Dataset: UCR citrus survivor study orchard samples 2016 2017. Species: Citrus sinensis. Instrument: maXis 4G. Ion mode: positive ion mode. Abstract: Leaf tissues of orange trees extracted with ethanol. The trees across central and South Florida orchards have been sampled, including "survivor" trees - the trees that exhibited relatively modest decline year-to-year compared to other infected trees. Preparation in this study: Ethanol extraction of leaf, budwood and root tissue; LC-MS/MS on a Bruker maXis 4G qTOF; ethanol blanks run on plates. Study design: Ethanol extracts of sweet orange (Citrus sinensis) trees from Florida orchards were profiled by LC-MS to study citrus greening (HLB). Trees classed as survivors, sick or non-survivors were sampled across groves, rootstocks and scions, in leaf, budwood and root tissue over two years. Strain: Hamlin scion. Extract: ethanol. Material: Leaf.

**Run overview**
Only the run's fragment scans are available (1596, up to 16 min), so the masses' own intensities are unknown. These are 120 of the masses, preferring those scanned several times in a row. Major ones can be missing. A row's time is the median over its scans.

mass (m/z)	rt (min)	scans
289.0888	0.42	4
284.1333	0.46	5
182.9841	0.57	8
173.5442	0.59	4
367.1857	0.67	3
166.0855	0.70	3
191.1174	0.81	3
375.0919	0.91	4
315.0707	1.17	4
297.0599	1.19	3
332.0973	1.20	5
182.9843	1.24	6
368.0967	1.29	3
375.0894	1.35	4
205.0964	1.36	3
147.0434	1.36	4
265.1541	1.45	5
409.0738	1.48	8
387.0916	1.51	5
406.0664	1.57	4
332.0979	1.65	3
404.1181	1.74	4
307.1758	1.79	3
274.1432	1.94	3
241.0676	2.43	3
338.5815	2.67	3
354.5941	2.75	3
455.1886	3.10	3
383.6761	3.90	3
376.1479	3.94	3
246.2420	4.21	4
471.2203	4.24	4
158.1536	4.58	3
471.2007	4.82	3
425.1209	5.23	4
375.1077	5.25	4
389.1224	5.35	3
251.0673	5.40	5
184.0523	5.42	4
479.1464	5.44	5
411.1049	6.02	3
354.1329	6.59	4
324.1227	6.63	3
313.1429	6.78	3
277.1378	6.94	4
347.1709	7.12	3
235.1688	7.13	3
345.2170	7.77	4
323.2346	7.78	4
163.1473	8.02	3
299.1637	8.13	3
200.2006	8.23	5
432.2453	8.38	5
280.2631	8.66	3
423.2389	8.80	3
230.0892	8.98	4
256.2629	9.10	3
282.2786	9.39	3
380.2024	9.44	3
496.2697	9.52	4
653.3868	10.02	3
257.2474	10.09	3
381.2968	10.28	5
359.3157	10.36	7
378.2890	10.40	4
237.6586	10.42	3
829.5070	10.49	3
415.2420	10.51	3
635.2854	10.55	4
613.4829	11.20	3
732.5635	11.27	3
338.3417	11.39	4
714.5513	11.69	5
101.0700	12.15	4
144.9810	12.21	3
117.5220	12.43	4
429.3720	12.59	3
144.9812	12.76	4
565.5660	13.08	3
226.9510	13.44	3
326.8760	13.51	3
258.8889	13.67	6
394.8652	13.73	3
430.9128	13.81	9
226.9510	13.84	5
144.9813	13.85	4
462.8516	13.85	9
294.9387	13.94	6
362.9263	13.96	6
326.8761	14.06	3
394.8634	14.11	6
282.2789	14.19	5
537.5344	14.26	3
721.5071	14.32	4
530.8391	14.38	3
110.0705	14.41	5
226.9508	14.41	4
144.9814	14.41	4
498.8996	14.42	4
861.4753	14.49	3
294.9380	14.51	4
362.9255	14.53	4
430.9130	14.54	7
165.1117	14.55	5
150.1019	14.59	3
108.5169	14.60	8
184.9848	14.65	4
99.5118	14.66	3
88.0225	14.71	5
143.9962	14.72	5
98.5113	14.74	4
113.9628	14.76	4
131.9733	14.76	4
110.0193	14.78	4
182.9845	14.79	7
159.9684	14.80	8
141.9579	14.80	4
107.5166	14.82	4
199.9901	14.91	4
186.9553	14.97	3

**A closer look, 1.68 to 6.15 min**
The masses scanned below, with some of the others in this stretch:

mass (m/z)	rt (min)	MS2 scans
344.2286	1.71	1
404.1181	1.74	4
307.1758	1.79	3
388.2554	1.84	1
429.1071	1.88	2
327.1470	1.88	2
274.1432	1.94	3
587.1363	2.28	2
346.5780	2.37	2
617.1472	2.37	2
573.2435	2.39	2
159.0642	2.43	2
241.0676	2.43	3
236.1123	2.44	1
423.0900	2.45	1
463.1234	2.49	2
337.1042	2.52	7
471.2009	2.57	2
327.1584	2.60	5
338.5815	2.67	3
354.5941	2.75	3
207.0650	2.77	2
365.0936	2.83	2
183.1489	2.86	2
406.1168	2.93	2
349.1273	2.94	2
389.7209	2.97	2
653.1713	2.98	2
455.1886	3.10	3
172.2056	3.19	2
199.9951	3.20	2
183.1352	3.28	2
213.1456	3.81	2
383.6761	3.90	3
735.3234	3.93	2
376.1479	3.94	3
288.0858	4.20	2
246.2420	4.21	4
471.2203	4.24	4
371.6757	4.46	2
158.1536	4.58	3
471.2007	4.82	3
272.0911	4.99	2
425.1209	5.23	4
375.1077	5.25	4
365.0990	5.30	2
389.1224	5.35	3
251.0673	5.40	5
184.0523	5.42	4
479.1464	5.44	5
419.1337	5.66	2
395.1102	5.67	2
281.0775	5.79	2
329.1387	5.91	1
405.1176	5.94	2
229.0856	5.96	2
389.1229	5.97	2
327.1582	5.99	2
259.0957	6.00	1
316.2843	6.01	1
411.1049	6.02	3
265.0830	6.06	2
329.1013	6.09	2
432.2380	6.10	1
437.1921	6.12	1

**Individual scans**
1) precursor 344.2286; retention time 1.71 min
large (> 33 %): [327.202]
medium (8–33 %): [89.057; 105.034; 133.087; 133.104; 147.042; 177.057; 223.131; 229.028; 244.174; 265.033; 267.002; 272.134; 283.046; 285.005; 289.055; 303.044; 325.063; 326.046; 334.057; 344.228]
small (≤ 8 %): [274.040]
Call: Tentative composition C14H34NO8+. This spectrum alone may not be enough to confirm it.
Peak formulas, by exact mass:
344.228 C14H34NO8+ precursor
327.202 C14H31O8+ (loss of NH3)
272.134 C9H22NO8+ (loss of C5H12)
133.087 C6H13O3+
105.034 C7H5O+
Ranked candidates for C14H30O8 [M+NH4]+:
heptaethylene glycol, OCCOCCOCCOCCOCCOCCOCCO: 51%
none of these: 49%

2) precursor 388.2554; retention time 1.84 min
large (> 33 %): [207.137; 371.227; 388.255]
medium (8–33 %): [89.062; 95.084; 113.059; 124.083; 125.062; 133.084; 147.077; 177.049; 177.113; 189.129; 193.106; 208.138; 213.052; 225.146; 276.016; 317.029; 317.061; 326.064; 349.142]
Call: Tentative composition C16H38NO9+. This spectrum alone may not be enough to confirm it.
Peak formulas, by exact mass:
388.255 C16H38NO9+ precursor
371.227 C16H35O9+ (loss of NH3)
225.146 C13H21O3+
207.137 C13H19O2+
193.106 C8H17O5+
177.113 C8H17O4+
133.084 C6H13O3+
113.059 C6H9O2+
Ranked candidates for C16H34O9 [M+NH4]+:
Octaethylene glycol, OCCOCCOCCOCCOCCOCCOCCOCCO: 34%
none of these: 66%

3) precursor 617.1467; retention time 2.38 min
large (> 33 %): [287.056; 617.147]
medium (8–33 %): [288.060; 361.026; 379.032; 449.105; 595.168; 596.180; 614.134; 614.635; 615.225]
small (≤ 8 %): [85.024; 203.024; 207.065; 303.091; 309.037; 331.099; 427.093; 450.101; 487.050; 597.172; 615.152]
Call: Ion C27H30NaO15+, likely [M+Na]+ of C27H30O15; structure open. Likely class: Flavonoids.
Peak formulas, by exact mass:
617.147 C27H30NaO15+ precursor
487.050 C20H16NaO13+
379.032 C16H11O11+
361.026 C9H13O15+
303.091 C9H19O11+
287.056 C15H11O6+
207.065 C11H11O4+
85.024 C2H6NaO2+
Ranked candidates for C27H30O15 [M+Na]+:
CC1OC(Oc2cc(O)c3c(=O)cc(-c4ccc(O)c(O)c4)oc3c2)C(O)C(O)C1OC1OC(CO)C(O)C(O)C1O: 14%
Luteolin 7-rutinoside, CC1OC(OCC2OC(Oc3cc(O)c4c(=O)cc(-c5ccc(O)c(O)c5)oc4c3)C(O)C(O)C2O)C(O)C(O)C1O: 10%
CC1OC(C2(O)C(Oc3cc(O)c4c(=O)cc(-c5ccc(O)c(O)c5)oc4c3)OC(CO)C(O)C2O)C(O)C(O)C1O: 6%
CC1OC(OC2C(Oc3cc(O)c4c(=O)cc(-c5cc(O)cc(O)c5)oc4c3)OC(CO)C(O)C2O)C(O)C(O)C1O: 5%
none of these: 65%

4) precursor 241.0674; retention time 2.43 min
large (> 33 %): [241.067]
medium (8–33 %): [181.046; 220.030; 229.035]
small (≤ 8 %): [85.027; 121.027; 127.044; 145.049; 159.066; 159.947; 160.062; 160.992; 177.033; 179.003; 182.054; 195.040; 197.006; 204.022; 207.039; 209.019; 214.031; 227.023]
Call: The ion is C9H14NaO6+.

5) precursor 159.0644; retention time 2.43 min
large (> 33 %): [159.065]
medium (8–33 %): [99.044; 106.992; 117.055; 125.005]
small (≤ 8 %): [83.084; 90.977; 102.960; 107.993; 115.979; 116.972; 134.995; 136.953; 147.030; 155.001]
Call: The ion is C7H11O4+. A better scan would help confirm this.

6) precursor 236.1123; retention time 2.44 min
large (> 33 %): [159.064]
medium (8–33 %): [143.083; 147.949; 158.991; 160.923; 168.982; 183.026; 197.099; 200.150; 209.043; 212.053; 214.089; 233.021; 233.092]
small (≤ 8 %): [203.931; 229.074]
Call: The ion is C9H18NO6+. A better scan would help confirm this.

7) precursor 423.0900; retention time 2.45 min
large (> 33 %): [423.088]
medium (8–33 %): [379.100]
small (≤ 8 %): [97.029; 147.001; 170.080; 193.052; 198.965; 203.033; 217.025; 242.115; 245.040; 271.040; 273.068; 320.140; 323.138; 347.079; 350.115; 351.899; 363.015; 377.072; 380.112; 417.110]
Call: Tentative composition C17H20NaO11+. A better scan would help confirm this.
Peak formulas, by exact mass:
423.088 C17H20NaO11+ precursor
379.100 C16H20NaO9+ (loss of CO2)
347.079 C17H15O8+
271.040 C9H12NaO8+
245.040 C11H10NaO5+
97.029 C5H5O2+

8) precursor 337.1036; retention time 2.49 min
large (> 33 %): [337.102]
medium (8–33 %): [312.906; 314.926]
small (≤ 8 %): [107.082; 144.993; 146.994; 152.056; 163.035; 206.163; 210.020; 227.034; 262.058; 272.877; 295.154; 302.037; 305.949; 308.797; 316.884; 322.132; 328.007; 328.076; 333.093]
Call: Tentative composition C18H18NaO5+. Another ion of the same compound would help confirm this.

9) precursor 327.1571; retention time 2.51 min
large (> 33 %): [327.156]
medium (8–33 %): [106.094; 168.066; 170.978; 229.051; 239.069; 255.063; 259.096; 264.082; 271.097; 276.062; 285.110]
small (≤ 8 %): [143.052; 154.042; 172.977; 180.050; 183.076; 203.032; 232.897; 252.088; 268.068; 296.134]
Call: The ion is C20H23O4+. A better scan would help confirm this.

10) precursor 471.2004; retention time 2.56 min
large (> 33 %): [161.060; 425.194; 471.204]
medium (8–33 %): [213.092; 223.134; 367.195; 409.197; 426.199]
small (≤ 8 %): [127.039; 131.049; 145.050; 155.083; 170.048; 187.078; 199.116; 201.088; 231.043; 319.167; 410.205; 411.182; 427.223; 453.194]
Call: [M+H]+ of C26H30O8, probably Limonin, CC1(C)OC2CC(=O)OCC23C1CC(=O)C1(C)C3CCC2(C)C(c3ccoc3)OC(=O)C3OC321.
Peak formulas, by exact mass:
471.204 C26H31O8+ precursor
453.194 C26H29O7+ (loss of H2O)
425.194 C25H29O6+ (loss of CH2O2)
411.182 C24H27O6+ (loss of C2H4O2)
409.197 C25H29O5+ (loss of CH2O3)
319.167 C22H23O2+
223.134 C13H19O3+
213.092 C14H13O2+
161.060 C10H9O2+
145.050 C6H9O4+
131.049 C9H7O+
127.039 C6H7O3+
Ranked candidates for C26H30O8 [M+H]+:
Limonin, CC1(C)OC2CC(=O)OCC23C1CC(=O)C1(C)C3CCC2(C)C(c3ccoc3)OC(=O)C3OC321: 77%
CC1(C)OC2CC(=O)OCC23C1CC(=O)C1(C)C3CCC2(C)C(c3ccco3)OC(=O)C3OC321: 5%
CC1(C)OC2CC(=O)OCC23C1C(=O)CC1(C)C3CCC2(C)C(c3ccoc3)OC(=O)C3OC321: 4%
none of these: 14%

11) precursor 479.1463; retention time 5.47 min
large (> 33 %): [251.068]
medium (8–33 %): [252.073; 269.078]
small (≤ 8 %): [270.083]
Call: The ion is C28H24NaO6+. Likely class: Coumarins and derivatives.
Peak formulas, by exact mass:
269.078 C14H14NaO4+

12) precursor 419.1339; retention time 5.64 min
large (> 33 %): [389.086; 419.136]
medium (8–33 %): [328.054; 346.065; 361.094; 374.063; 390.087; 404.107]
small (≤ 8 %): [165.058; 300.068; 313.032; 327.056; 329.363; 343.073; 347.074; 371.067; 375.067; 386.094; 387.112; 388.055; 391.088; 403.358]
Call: Ion C21H23O9+, likely [M+H]+ of C21H22O9; structure open. Likely class: Flavonoids.
Peak formulas, by exact mass:
419.136 C21H23O9+ precursor
389.086 C19H17O9+ (loss of C2H6)
361.094 C18H17O8+ (loss of C3H6O)
347.074 C17H15O8+ (loss of C4H8O)

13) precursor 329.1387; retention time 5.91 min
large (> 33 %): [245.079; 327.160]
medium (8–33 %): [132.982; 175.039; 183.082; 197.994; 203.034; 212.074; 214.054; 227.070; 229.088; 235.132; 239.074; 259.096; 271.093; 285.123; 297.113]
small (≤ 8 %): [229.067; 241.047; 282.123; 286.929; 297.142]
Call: Tentative composition C19H21O5+.

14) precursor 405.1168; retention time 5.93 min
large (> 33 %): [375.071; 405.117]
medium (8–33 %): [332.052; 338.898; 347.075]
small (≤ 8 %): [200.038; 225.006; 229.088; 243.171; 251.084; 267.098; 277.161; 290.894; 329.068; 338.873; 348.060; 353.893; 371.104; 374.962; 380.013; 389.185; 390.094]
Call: Ion C20H21O9+, likely [M+H]+ of C20H20O9; structure open.

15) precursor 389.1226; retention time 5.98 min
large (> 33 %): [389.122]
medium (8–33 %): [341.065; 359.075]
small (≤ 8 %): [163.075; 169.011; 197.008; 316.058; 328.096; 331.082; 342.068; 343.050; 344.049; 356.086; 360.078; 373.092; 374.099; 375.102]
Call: 5-Demethylnobiletin, C20H20O8, [M+H]+, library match (level 2). SMILES COc1ccc(-c2cc(=O)c3c(O)c(OC)c(OC)c(OC)c3o2)cc1OC. (Phenylpropanoids and polyketides / Flavonoids).
Peak formulas, by exact mass:
389.122 C20H21O8+ precursor
373.092 C19H17O8+ (loss of CH4)
359.075 C18H15O8+ (loss of C2H6)
341.065 C18H13O7+
331.082 C17H15O7+ (loss of C3H6O)
197.008 C8H5O6+
169.011 C7H5O5+
163.075 C10H11O2+

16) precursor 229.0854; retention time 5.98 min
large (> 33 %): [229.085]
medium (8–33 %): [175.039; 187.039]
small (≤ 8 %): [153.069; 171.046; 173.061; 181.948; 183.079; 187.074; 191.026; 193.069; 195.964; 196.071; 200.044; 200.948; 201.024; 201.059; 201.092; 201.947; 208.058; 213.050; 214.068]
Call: The ion is C14H13O3+.

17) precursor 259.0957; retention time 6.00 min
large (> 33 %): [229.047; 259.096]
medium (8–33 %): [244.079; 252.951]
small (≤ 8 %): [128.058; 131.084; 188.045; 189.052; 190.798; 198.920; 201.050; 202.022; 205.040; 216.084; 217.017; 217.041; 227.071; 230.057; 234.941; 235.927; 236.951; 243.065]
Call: Tentatively Xanthoxyletin, COc1c2c(cc3oc(=O)ccc13)OC(C)(C)C=C2 or a related isomer (C15H14O4, [M+H]+).

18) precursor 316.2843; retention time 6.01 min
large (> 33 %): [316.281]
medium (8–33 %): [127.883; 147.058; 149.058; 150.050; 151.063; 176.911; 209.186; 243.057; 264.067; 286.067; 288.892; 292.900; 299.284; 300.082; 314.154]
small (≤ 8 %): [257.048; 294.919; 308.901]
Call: Tentative composition C18H38NO3+. A better scan would help confirm this.

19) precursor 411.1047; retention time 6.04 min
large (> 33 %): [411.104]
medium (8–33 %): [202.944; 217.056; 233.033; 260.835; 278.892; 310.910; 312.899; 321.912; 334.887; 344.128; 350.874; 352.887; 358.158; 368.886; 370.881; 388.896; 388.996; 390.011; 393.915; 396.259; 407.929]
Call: Elutes with scan 15, and together they fit one molecule, C20H20O8, as [M+H]+ there and [M+Na]+ here. The ion is then C20H20NaO8+.

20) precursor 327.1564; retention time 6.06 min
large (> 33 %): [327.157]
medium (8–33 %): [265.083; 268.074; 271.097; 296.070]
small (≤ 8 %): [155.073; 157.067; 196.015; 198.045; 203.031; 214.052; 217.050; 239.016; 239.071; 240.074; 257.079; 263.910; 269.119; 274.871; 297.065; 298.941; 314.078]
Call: The ion is C20H23O4+. A better scan would help confirm this.

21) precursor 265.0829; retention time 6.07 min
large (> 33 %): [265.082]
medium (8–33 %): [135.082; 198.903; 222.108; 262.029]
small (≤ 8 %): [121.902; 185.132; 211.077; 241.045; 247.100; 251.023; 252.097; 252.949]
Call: The ion is C15H14NaO3+. Another ion of the same compound would help confirm this.

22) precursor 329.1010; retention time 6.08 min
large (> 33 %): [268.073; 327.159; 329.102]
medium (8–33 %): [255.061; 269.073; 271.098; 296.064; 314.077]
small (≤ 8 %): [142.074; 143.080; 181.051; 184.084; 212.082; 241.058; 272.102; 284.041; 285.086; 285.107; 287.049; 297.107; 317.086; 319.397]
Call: Tentative composition C18H17O6+.

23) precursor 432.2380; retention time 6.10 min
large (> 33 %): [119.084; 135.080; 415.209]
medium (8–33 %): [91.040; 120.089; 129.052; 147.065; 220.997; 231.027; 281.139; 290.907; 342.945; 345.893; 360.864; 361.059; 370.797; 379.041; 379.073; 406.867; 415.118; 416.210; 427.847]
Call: Tentative composition C24H34NO6+. Some main peaks are unassigned, so the spectrum may be mixed.

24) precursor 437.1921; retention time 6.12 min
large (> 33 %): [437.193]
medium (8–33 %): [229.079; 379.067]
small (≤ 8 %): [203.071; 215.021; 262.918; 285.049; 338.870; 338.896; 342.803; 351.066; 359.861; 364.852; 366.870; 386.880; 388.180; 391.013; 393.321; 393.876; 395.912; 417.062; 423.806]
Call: The ion is C24H30NaO6+. Another ion of the same compound would help confirm this.

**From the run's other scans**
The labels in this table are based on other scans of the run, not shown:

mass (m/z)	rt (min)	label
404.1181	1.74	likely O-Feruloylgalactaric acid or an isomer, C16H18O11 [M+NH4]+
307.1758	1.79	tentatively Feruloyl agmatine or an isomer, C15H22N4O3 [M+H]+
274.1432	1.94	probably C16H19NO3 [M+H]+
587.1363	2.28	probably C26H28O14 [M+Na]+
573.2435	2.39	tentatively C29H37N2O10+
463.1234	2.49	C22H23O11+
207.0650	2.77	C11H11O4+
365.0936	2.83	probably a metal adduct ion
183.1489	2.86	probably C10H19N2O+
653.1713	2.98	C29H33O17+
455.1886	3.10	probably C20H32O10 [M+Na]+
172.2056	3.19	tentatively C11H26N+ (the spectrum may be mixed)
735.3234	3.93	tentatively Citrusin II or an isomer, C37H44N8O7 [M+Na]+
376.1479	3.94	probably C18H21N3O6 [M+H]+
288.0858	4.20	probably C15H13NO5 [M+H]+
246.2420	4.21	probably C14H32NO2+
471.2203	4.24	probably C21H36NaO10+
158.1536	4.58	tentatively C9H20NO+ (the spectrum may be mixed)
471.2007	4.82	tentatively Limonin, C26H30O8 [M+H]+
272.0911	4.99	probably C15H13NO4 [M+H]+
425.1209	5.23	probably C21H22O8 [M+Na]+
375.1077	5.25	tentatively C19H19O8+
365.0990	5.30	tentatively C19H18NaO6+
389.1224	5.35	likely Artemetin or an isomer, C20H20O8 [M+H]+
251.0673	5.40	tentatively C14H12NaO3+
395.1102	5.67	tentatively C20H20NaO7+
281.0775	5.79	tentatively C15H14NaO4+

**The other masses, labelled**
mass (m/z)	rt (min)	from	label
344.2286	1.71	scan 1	tentatively C14H34NO8+
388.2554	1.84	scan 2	tentatively C16H38NO9+
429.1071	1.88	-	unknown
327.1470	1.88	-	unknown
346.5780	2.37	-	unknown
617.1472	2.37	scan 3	probably C27H30O15 [M+Na]+
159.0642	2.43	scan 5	probably C7H11O4+
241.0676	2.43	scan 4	probably C9H14NaO6+
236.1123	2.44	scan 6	probably C9H18NO6+
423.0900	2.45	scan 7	tentatively C17H20NaO11+
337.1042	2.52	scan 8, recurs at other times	tentatively C18H18NaO5+ (perhaps background, or a peak's tail)
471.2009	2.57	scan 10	likely Limonin, C26H30O8 [M+H]+
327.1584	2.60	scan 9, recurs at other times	probably C20H23O4+ (perhaps background, or a peak's tail)
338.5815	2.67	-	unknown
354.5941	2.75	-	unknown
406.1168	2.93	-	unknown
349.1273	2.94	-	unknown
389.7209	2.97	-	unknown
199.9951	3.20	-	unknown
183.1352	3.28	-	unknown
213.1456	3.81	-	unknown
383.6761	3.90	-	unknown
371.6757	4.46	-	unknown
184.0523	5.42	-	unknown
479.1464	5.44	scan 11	C28H24NaO6+
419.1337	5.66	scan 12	probably C21H22O9 [M+H]+
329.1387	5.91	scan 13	tentatively C19H21O5+
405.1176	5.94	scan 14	probably C20H20O9 [M+H]+
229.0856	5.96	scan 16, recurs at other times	probably C14H13O3+ (perhaps background, or a peak's tail)
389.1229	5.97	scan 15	putatively 5-Demethylnobiletin, C20H20O8 [M+H]+
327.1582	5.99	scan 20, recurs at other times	probably C20H23O4+ (perhaps background, or a peak's tail)
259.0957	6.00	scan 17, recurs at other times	tentatively Xanthoxyletin or an isomer, C15H14O4 [M+H]+ (perhaps background, or a peak's tail)
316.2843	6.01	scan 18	tentatively C18H38NO3+
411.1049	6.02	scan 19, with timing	probably [M+Na]+ of the molecule that gives 389.1229 (putatively 5-Demethylnobiletin)
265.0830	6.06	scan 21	probably C15H14NaO3+
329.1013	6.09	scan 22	tentatively C18H17O6+
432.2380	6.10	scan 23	tentatively C24H34NO6+ (the spectrum may be mixed)
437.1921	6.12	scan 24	probably C24H30NaO6+

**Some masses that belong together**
- At 5.97 min, 2 masses probably come from one molecule, putatively 5-Demethylnobiletin (C20H20O8): 389.1229 [M+H]+ and 411.1049 [M+Na]+.